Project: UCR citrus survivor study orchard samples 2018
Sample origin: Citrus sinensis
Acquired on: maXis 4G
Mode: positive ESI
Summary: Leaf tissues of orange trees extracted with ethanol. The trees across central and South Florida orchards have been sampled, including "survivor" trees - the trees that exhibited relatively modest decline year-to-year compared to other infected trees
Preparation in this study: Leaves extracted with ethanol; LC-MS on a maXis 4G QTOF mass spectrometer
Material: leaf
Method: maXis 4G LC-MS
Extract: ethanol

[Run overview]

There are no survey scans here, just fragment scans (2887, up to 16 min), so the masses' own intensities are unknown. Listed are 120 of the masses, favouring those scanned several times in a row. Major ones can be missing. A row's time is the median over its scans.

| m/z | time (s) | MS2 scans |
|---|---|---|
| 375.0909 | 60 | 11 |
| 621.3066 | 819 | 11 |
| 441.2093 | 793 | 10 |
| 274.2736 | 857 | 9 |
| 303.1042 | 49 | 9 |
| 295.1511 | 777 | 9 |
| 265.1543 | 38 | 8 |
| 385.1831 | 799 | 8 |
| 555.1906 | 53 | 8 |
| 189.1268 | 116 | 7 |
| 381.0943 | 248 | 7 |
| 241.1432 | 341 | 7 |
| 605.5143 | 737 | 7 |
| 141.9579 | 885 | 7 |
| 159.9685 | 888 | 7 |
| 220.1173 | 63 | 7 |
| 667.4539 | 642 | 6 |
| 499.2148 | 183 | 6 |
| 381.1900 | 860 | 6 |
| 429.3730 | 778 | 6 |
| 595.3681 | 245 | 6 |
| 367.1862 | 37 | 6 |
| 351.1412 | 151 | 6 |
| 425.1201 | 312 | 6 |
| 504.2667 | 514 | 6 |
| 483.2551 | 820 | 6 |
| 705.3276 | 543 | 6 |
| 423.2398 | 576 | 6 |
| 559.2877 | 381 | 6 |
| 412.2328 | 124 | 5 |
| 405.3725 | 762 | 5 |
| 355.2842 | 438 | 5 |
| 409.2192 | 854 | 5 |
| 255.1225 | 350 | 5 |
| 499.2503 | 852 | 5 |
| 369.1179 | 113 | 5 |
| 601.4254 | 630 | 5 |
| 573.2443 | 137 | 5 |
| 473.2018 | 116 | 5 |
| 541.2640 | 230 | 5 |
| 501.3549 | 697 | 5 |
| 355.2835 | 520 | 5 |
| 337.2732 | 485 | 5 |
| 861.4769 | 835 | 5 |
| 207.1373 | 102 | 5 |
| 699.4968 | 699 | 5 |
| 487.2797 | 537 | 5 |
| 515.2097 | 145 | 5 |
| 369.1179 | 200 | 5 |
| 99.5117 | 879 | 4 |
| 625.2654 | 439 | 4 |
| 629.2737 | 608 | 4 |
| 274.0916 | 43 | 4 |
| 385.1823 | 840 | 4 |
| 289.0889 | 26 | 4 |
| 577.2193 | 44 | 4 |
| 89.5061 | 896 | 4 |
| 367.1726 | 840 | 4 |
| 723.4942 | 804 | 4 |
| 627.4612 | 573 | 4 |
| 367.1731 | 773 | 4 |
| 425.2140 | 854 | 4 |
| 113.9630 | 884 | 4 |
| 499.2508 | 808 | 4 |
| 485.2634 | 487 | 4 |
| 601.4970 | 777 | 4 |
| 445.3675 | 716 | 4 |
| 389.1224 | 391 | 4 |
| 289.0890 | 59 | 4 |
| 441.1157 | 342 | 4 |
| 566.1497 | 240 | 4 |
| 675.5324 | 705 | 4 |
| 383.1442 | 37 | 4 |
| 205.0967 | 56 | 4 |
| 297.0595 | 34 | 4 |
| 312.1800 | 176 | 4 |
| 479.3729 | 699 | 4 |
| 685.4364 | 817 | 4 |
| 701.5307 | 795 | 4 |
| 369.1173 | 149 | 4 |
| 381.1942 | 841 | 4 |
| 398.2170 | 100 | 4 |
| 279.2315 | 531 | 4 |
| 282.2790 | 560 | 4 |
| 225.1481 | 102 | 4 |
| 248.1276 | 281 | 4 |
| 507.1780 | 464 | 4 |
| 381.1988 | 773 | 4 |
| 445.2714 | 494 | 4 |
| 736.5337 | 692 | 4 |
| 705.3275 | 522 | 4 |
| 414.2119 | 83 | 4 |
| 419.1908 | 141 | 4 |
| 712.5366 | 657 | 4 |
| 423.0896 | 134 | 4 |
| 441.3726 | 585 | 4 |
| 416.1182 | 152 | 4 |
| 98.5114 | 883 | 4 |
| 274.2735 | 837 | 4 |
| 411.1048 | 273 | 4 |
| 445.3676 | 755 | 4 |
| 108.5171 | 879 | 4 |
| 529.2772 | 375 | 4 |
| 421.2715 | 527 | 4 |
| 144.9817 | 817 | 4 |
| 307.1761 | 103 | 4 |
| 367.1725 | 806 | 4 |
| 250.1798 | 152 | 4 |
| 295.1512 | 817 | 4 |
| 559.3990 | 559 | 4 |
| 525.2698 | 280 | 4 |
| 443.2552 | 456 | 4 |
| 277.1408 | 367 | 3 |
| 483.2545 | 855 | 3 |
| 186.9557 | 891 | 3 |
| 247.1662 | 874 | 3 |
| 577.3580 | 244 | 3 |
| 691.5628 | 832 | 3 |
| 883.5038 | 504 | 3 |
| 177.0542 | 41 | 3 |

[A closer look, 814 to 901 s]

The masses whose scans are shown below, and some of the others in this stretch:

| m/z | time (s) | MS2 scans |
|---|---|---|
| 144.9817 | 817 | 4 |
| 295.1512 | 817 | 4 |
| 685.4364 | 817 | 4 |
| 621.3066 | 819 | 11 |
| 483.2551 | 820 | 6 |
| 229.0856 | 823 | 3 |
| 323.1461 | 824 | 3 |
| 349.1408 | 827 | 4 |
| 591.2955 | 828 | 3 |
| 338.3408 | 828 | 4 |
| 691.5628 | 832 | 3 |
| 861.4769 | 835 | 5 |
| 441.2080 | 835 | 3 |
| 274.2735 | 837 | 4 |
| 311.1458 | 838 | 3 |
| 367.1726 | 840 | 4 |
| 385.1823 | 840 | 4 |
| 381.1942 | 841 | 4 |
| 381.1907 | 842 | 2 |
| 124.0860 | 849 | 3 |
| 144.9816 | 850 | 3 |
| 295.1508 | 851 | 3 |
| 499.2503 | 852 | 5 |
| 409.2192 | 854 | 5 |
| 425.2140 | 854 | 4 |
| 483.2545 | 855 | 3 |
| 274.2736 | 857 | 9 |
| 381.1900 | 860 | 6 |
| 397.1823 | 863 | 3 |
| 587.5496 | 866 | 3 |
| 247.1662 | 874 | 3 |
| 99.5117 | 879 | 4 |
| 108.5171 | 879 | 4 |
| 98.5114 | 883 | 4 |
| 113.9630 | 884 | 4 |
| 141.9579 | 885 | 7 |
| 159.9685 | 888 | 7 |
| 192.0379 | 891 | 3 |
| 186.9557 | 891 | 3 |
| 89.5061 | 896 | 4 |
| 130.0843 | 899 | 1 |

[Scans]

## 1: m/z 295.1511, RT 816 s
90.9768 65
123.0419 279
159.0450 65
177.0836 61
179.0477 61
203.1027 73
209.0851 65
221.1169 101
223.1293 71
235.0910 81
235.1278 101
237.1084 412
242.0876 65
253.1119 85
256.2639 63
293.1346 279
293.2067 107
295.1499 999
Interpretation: Best ion formula, uncertain: C14H24NaO5+. This scan alone may not settle the call.

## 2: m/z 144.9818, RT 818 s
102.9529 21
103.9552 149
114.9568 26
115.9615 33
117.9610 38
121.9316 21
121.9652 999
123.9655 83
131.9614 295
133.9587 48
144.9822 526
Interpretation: Likely inorganic or metal-containing ion.

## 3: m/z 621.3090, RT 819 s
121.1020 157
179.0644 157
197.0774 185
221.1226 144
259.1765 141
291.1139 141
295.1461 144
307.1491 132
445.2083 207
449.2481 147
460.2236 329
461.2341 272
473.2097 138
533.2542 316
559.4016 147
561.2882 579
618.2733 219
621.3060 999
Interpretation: Best ion formula, uncertain: C37H41N4O5+. This scan alone may not settle the call.
Peak assignments: 179.0644: C5H11N2O5+; 197.0774: C8H11N3O3+•; 221.1226: C7H17N4O4+; 291.1139: C23H15+; 295.1461: C23H19+; 307.1491: C15H21N3O4+•; 445.2083: C27H29N2O4+; 449.2481: C32H33O2+; 461.2341: C30H29N4O+; 473.2097: C33H29O3+; 533.2542: C33H33N4O3+ loss of C4H8O2; 621.3060: C37H41N4O5+ (precursor)

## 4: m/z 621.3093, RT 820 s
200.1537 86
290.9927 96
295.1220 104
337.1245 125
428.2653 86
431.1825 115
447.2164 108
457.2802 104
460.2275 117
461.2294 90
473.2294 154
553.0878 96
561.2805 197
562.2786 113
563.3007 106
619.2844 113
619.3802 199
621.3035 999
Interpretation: Best ion formula, uncertain: C37H41N4O5+. This scan alone may not settle the call.
Peak assignments: 200.1537: C15H20+•; 295.1220: C21H15N2+; 460.2275: C32H30NO2+; 561.2805: C35H37N4O3+ loss of C2H4O2; 562.2786: C36H38N2O4+•; 563.3007: C35H39N4O3+ loss of C2H2O2; 621.3035: C37H41N4O5+ (precursor)

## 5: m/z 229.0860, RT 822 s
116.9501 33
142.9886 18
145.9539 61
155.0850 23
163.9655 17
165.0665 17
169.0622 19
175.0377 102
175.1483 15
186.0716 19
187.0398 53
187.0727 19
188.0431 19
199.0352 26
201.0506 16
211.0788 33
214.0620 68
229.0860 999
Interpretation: Likely formula C14H12O3 ([M+H]+, ion C14H13O3+).

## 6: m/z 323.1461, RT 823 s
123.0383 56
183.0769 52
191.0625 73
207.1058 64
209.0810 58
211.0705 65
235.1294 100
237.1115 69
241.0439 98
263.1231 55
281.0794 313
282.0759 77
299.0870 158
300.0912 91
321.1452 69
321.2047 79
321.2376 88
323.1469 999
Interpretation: Best ion formula, uncertain: C15H24NaO6+. The call may need more than this one scan.

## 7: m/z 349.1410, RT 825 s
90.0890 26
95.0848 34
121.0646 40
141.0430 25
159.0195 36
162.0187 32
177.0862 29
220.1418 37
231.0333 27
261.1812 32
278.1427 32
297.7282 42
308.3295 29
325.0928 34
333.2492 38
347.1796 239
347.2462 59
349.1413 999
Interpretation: Best ion formula, uncertain: C20H22NaO4+. This ion alone may not settle the call.

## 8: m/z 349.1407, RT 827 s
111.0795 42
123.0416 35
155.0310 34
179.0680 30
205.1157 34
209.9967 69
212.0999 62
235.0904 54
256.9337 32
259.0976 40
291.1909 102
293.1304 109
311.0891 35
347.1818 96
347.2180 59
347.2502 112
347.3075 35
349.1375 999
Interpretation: Composition C20H22NaO4+; not identified further. This ion alone may not settle the call.

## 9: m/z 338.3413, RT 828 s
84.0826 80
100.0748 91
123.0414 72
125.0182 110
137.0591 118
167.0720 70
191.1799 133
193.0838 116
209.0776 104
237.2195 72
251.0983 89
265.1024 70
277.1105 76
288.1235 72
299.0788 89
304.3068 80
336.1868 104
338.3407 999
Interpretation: Best ion formula, uncertain: C22H44NO+. This scan alone may not settle the call.

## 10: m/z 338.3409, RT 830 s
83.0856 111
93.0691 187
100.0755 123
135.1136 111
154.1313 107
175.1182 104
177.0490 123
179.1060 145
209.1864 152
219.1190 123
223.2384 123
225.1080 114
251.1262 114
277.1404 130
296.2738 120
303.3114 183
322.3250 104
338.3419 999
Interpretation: Best ion formula, uncertain: C22H44NO+.

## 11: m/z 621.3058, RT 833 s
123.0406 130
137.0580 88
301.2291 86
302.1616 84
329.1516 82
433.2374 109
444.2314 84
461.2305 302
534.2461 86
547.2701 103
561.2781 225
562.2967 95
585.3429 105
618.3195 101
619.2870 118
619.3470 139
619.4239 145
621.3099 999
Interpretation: No annotation.

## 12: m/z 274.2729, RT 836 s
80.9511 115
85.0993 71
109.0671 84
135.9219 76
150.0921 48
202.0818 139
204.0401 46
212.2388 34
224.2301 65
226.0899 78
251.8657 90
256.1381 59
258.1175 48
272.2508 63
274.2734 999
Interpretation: Composition C16H36NO2+; not identified further. This scan alone may not settle the call.

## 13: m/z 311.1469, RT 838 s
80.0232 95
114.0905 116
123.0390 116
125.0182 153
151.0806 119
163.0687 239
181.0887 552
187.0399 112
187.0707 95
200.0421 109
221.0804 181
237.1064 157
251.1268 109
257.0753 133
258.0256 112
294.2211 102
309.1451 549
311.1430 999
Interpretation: Best ion formula, uncertain: C14H24NaO6+. This scan alone may not settle the call. Some main peaks are unassigned, so the spectrum may be mixed.

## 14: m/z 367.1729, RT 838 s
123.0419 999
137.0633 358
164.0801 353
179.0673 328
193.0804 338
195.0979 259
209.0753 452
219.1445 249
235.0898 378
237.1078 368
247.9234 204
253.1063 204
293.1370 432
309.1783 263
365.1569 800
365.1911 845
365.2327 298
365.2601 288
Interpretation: Unknown.

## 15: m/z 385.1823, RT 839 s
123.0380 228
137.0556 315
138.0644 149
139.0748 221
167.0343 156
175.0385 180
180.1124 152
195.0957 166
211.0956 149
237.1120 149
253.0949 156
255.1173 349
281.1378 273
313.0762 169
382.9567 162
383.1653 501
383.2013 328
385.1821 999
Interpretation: Best ion formula, uncertain: C19H29O8+. This scan alone may not settle the call. Some main peaks are unassigned, so the spectrum may be mixed.

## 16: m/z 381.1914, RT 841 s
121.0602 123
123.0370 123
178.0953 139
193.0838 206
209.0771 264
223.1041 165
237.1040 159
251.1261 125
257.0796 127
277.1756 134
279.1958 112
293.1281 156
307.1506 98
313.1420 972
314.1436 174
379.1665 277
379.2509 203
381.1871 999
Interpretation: Best ion formula, uncertain: C20H29O7+. This scan alone may not settle the call.

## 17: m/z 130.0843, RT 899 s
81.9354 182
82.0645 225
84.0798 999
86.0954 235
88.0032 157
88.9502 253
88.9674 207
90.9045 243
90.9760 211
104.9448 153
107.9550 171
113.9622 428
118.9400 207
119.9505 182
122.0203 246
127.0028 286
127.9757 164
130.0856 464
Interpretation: Neutral losses: CO2 to 86.0954, CH2O2 to 84.0798. By mass alone: 86.0954 C5H12N+, 84.0798 C5H10N+, 82.0645 C5H8N+.

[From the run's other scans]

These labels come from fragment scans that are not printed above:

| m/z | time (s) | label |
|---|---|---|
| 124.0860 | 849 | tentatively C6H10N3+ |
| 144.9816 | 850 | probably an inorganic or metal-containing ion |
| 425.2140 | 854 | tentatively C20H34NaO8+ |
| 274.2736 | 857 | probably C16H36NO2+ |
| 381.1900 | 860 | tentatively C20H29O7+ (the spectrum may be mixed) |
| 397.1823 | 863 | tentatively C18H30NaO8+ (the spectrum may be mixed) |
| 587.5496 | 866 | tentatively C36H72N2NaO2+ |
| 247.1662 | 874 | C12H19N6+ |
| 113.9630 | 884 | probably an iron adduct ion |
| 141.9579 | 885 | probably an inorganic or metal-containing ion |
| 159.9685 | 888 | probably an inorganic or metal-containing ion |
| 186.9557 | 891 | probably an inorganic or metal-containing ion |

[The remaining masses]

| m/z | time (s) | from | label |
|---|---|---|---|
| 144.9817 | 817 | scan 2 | probably an inorganic or metal-containing ion |
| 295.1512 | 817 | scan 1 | tentatively C14H24NaO5+ |
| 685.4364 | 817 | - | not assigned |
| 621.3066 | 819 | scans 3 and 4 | tentatively C37H41N4O5+ |
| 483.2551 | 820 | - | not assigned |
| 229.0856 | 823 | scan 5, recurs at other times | probably C14H12O3 [M+H]+ (perhaps background, or a peak's tail) |
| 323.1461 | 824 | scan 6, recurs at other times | tentatively C15H24NaO6+ (perhaps background, or a peak's tail) |
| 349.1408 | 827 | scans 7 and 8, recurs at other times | tentatively C20H22NaO4+ (perhaps background, or a peak's tail) |
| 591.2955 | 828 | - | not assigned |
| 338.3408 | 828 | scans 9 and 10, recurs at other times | tentatively C22H44NO+ (perhaps background, or a peak's tail) |
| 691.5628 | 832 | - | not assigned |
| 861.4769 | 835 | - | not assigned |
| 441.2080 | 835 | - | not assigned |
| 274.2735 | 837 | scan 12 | probably C16H36NO2+ |
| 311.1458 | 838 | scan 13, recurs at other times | tentatively C14H24NaO6+ (the spectrum may be mixed) (perhaps background, or a peak's tail) |
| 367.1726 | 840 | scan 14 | not assigned |
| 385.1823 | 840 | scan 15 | tentatively C19H29O8+ (the spectrum may be mixed) |
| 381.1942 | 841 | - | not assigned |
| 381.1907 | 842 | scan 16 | tentatively C20H29O7+ |
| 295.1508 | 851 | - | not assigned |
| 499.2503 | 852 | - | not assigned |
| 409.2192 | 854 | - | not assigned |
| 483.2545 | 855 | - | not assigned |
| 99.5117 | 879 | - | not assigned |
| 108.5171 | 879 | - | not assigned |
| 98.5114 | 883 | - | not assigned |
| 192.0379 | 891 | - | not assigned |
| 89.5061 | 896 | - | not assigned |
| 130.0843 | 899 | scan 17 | not assigned |